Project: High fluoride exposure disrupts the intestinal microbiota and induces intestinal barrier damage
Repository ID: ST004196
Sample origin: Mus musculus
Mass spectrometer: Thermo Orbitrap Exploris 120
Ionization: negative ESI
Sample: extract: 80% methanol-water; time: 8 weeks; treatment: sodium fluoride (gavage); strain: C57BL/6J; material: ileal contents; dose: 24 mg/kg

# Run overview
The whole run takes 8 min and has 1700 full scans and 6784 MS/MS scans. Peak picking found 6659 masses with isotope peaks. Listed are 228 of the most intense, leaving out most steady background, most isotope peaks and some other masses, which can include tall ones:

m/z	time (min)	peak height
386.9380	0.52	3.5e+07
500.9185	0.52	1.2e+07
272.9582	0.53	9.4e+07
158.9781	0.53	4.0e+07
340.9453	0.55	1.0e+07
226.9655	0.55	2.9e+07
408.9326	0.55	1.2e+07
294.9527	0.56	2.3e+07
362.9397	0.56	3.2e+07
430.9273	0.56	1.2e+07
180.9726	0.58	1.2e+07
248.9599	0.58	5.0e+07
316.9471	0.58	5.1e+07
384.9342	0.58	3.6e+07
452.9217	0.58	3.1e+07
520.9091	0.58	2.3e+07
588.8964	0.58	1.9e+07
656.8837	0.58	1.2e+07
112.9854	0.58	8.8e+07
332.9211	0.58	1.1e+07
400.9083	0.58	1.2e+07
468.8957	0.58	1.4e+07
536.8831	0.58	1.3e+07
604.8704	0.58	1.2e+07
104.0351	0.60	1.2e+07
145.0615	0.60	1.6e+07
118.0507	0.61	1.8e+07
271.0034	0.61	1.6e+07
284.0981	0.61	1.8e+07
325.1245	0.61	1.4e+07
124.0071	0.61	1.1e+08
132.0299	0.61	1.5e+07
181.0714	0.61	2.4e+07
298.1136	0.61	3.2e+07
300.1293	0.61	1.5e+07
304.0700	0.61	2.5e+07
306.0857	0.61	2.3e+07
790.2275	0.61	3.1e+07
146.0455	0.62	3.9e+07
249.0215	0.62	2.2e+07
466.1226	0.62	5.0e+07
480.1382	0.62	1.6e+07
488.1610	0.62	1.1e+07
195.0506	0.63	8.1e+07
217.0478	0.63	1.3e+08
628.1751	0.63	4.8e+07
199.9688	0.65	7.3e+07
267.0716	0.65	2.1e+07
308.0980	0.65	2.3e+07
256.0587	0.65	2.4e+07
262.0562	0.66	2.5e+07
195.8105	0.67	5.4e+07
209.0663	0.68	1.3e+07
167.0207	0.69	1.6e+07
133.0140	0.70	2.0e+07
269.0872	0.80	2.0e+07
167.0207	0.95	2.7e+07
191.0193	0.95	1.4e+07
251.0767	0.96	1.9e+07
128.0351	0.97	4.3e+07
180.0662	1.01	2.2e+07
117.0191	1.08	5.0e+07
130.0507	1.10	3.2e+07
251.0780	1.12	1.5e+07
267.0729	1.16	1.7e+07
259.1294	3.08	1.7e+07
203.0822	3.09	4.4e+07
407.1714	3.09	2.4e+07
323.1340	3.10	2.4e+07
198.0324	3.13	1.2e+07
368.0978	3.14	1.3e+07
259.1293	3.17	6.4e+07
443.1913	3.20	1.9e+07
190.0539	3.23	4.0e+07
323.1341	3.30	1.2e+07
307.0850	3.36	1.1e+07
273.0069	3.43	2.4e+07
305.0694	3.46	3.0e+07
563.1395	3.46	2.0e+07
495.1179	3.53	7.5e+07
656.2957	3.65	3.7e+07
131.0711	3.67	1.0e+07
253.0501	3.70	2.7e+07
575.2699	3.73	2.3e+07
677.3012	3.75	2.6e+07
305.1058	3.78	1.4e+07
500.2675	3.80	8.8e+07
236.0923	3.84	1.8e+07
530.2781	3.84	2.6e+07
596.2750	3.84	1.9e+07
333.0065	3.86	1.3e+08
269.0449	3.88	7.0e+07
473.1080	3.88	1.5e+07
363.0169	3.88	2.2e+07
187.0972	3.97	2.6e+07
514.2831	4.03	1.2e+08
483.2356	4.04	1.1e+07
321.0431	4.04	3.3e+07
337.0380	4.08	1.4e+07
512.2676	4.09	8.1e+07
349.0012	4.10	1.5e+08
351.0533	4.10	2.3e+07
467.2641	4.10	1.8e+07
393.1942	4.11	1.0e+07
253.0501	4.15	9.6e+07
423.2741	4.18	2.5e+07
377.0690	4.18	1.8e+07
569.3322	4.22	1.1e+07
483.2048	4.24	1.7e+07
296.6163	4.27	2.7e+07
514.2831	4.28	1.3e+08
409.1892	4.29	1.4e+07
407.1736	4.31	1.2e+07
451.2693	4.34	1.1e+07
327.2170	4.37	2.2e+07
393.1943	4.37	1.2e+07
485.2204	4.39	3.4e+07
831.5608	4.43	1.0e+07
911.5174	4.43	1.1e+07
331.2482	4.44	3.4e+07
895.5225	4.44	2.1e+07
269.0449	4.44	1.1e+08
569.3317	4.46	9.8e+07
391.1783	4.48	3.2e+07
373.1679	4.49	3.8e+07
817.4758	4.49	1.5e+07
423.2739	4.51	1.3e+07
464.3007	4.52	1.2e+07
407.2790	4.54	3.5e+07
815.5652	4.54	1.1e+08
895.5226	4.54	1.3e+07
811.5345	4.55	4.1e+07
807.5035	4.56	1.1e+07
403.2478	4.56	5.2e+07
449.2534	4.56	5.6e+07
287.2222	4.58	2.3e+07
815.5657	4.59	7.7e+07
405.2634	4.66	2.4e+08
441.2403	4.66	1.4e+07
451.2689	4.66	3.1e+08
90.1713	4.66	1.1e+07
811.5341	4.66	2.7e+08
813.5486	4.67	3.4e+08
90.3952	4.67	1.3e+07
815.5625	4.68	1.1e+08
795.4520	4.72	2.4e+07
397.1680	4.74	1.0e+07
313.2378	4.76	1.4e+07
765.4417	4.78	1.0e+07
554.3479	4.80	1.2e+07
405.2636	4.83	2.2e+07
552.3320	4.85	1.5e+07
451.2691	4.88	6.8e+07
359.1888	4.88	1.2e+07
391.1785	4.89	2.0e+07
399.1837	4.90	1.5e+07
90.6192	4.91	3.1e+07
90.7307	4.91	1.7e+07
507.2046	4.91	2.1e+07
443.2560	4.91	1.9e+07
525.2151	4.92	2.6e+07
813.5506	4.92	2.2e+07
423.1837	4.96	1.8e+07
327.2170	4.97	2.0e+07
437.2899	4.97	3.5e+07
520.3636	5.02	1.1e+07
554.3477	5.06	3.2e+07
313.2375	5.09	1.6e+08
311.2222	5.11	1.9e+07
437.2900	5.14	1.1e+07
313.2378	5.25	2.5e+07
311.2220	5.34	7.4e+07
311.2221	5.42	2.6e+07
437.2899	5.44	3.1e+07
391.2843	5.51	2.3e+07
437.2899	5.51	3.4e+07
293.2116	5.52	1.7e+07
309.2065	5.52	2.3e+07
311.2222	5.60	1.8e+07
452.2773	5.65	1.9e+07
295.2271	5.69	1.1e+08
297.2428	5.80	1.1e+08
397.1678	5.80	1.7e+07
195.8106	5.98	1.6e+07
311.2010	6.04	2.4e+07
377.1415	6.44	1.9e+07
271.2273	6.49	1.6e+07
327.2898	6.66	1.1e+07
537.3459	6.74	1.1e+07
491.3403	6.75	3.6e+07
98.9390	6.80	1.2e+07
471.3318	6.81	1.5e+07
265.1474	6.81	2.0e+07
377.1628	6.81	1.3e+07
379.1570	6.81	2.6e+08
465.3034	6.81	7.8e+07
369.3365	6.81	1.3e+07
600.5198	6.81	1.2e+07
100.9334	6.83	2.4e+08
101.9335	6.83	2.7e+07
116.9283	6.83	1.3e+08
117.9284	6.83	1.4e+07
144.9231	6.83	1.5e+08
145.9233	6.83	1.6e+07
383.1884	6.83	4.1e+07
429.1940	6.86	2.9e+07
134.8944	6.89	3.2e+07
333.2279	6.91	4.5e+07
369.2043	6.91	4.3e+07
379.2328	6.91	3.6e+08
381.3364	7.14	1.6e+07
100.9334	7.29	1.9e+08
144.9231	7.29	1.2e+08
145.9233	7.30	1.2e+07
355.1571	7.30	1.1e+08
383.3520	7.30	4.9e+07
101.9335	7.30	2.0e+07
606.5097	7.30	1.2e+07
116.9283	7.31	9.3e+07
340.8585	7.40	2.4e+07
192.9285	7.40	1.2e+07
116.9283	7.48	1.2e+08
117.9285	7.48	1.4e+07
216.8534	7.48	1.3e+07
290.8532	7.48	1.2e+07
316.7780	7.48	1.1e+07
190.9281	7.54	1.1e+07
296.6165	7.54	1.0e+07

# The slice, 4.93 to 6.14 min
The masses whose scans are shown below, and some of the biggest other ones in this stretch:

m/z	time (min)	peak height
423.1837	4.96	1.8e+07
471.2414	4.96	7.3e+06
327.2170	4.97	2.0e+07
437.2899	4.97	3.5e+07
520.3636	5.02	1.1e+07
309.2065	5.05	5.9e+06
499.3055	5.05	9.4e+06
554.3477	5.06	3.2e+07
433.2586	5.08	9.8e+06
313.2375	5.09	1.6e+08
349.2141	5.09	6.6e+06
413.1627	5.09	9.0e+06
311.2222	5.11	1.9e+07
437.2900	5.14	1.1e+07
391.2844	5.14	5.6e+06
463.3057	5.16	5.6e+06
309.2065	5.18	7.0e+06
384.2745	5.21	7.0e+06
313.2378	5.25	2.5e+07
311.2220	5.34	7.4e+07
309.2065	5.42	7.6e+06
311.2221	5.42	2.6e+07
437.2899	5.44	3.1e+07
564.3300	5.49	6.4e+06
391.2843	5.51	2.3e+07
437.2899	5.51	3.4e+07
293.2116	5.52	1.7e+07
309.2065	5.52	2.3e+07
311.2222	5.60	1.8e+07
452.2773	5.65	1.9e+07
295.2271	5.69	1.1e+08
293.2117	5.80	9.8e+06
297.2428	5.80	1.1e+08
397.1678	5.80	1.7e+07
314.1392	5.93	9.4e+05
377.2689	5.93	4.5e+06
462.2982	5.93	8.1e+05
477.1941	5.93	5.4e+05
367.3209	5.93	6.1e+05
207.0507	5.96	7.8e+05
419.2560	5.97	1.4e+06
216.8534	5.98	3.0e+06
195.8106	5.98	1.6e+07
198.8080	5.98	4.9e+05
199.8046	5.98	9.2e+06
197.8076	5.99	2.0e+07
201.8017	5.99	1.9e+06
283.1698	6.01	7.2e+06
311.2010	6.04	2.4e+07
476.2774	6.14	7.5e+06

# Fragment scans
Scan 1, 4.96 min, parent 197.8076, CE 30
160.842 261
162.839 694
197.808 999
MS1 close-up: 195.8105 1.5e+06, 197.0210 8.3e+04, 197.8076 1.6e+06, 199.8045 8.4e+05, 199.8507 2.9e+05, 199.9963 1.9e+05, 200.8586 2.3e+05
Reads as inorganic or metal-containing ion. (p = 0.65)

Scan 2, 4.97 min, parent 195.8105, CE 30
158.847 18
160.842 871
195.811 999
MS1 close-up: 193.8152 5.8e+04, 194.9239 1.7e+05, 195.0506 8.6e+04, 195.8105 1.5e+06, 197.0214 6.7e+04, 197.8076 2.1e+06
Reads as inorganic or metal-containing ion. A better scan would help confirm this. (p = 0.72)

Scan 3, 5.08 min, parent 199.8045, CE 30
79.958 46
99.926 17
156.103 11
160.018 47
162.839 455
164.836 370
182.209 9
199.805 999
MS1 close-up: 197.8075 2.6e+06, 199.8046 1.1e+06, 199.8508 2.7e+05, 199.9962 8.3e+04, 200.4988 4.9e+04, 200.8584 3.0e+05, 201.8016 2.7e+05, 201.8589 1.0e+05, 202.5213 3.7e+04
Reads as inorganic or metal-containing ion. (p = 0.80)

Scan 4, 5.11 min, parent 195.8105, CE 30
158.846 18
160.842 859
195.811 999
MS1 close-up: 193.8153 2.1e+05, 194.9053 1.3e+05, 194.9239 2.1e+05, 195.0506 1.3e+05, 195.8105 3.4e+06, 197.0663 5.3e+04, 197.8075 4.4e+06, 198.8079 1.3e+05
Reads as inorganic or metal-containing ion. A better scan would help confirm this. (p = 0.72)

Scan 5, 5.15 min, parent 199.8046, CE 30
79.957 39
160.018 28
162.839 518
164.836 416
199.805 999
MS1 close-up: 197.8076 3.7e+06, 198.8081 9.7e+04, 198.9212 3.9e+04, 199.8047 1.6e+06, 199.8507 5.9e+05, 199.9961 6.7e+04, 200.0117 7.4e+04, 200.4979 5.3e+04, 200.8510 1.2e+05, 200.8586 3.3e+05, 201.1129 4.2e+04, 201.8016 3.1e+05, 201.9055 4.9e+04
Reads as inorganic or metal-containing ion. (p = 0.80)

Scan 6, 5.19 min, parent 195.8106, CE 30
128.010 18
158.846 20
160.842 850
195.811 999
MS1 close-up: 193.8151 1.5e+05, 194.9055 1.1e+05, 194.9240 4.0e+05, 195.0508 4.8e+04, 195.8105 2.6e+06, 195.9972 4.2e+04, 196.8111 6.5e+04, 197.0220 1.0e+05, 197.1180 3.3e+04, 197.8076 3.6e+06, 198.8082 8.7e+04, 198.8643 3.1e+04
Reads as inorganic or metal-containing ion. A better scan would help confirm this. (p = 0.64)

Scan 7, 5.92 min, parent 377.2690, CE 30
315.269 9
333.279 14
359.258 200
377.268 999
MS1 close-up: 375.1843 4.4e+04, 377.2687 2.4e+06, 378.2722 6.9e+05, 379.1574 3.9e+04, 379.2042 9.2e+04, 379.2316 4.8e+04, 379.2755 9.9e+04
Fragment formulas: 359.258 C23H35O3-, 333.279 C22H37O2-. Tentatively Meteneprost, C=C1CC(O)C(C=CC(O)C(C)(C)CCCC)C1CC=CCCCC(=O)O (C23H38O4, [M-H]-). (p = 0.68).
Structure candidates for C23H38O4 [M-H]-, most likely first:
- Meteneprost, C=C1CC(O)C(C=CC(O)C(C)(C)CCCC)C1CC=CCCCC(=O)O 0.68
- not listed 0.32

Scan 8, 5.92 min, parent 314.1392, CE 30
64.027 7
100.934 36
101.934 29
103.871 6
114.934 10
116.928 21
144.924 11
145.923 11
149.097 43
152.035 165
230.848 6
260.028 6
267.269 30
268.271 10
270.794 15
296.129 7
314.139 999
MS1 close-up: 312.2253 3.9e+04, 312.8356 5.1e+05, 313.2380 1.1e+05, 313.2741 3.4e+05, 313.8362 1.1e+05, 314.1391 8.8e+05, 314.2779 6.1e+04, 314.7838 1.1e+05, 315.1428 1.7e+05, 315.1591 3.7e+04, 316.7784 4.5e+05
Assigned product ions: 296.129 C18H18NO3-, 152.035 C7H6NO3-, 149.097 C10H13O-. Ion C18H20NO4-, likely [M-H]- of C18H21NO4; structure open. (p = 0.91).
Structure candidates for C18H21NO4 [M-H]-, most likely first:
- Cc1cc([N+](=O)[O-])cc(Cc2cc(C(C)(C)C)ccc2O)c1O (in silico) 0.12
- not listed 0.88

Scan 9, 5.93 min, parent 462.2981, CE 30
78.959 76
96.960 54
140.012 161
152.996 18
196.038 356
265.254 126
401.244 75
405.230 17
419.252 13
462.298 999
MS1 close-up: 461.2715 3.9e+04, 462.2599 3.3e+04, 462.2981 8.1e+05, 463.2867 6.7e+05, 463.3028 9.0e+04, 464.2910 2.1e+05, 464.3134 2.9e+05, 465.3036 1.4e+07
Assigned product ions: 196.038 C5H11NO5P-, 140.012 C2H7NO4P-. The ion is C23H45NO6P-. (p = 0.99)

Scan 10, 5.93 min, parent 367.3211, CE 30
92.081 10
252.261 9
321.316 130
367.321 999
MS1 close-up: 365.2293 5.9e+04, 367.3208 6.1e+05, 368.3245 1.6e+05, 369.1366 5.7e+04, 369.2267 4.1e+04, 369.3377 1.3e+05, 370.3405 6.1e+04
The ion is C23H43O3-. (p = 0.99)

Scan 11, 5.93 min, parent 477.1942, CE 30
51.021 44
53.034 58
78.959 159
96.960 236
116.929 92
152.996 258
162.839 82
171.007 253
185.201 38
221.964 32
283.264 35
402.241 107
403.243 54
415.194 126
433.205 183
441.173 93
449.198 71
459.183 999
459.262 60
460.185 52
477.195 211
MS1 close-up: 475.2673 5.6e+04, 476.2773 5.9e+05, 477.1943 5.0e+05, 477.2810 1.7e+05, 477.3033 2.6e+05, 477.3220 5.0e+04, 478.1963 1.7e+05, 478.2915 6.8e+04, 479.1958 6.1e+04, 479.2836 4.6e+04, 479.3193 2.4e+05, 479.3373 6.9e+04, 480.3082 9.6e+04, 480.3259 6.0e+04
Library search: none. No confident formula. Neutral losses: H2O to 459.183, CO2 to 433.205.

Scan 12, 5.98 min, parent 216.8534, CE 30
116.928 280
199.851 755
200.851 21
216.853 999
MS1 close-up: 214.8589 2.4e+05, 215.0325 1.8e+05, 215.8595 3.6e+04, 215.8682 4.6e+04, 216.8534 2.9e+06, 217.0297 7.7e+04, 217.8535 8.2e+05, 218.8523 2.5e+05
Reads as inorganic or metal-containing ion. (p = 0.80)

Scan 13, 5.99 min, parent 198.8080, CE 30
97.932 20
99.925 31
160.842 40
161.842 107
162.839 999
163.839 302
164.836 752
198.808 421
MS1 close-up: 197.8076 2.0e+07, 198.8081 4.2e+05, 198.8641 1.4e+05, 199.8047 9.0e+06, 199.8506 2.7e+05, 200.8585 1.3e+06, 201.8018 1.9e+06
Reads as inorganic or metal-containing ion. (p = 0.80)

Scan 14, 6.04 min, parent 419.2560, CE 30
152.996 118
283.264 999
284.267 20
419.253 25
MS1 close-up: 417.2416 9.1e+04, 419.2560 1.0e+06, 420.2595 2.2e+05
[M-H]- of C21H41O6P; a weak lead is CPA(18:0/0:0), CCCCCCCCCCCCCCCCCC(=O)OCC1COP(=O)(O)O1 or something close to it. (p = 0.59)

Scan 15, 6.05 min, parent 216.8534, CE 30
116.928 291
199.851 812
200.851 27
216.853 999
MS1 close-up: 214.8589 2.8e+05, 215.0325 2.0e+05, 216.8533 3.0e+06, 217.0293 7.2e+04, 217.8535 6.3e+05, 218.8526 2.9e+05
Reads as inorganic or metal-containing ion. (p = 0.80)

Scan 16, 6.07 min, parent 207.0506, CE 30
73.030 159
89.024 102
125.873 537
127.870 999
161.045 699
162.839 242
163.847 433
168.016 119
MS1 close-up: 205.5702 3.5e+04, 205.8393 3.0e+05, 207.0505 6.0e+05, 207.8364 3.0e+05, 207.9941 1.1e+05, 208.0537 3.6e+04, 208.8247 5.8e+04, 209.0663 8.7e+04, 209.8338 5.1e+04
The ion is C7H11O7-. Some main peaks are unassigned, so the spectrum may be mixed.

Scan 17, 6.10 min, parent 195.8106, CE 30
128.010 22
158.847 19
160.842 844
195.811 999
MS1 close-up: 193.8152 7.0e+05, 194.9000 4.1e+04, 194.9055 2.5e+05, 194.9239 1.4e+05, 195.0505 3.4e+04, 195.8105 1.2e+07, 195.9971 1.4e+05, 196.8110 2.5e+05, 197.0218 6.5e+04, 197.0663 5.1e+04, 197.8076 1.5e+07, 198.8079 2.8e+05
Reads as inorganic or metal-containing ion. A better scan would help confirm this. (p = 0.71)

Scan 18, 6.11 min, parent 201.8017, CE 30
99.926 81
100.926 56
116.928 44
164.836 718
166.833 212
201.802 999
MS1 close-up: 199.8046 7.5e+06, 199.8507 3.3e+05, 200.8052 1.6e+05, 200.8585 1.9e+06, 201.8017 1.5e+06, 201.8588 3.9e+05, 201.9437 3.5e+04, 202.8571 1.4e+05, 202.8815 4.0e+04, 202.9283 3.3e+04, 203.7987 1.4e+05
Reads as inorganic or metal-containing ion. (p = 0.80)

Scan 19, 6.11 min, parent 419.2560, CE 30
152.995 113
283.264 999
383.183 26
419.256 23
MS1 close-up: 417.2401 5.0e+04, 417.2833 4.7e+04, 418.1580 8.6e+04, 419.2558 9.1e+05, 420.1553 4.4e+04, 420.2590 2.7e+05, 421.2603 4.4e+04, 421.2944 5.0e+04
[M-H]- of C21H41O6P; a weak lead is CPA(18:0/0:0), CCCCCCCCCCCCCCCCCC(=O)OCC1COP(=O)(O)O1 or something close to it. (p = 0.59)

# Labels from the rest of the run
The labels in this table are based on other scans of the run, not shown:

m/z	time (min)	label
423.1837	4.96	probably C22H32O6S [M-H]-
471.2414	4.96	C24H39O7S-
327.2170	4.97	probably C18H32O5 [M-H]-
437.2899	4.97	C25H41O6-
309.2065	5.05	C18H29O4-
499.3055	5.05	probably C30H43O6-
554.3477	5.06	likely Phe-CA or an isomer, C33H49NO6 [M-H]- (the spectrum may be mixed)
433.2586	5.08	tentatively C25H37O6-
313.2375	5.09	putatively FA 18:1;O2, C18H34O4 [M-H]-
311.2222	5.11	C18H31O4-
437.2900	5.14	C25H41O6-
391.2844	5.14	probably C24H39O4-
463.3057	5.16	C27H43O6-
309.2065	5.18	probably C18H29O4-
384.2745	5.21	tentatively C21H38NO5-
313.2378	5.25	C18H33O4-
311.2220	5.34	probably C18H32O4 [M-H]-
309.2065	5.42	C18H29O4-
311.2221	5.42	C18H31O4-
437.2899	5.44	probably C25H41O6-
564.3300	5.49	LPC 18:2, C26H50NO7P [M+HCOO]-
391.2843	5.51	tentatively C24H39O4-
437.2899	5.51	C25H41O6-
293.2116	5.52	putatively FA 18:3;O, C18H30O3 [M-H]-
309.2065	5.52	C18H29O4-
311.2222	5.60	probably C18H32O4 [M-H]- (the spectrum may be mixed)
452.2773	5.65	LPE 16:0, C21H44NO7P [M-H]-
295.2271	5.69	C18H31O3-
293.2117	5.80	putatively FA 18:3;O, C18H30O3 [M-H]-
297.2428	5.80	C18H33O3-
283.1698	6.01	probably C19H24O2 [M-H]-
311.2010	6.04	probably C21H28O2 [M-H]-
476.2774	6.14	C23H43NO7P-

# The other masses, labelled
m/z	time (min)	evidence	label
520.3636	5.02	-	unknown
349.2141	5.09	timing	probably [M+Cl]- of the molecule that gives 313.2375 (putatively FA 18:1;O2)
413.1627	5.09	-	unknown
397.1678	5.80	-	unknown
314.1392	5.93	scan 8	probably C18H21NO4 [M-H]-
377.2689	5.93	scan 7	tentatively Meteneprost, C23H38O4 [M-H]-
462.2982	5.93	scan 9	C23H45NO6P-
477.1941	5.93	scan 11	unknown
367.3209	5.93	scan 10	C23H43O3-
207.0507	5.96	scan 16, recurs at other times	probably C7H11O7- (the spectrum may be mixed) (perhaps background, or a peak's tail)
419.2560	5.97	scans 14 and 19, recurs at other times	tentatively CPA(18:0/0:0) or an isomer, C21H41O6P [M-H]- (perhaps background, or a peak's tail)
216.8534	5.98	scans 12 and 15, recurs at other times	probably an inorganic or metal-containing ion (perhaps background, or a peak's tail)
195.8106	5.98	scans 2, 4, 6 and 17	probably an inorganic or metal-containing ion
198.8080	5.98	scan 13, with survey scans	probably an isotope peak of 195.8106
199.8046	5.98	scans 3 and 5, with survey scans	probably an isotope peak of 197.8076
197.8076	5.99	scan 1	probably an inorganic or metal-containing ion
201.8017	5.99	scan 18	probably an inorganic or metal-containing ion

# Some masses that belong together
- At 5.09 min, 2 masses probably come from one molecule, putatively FA 18:1;O2 (C18H34O4): 313.2375 [M-H]- and 349.2141 [M+Cl]-.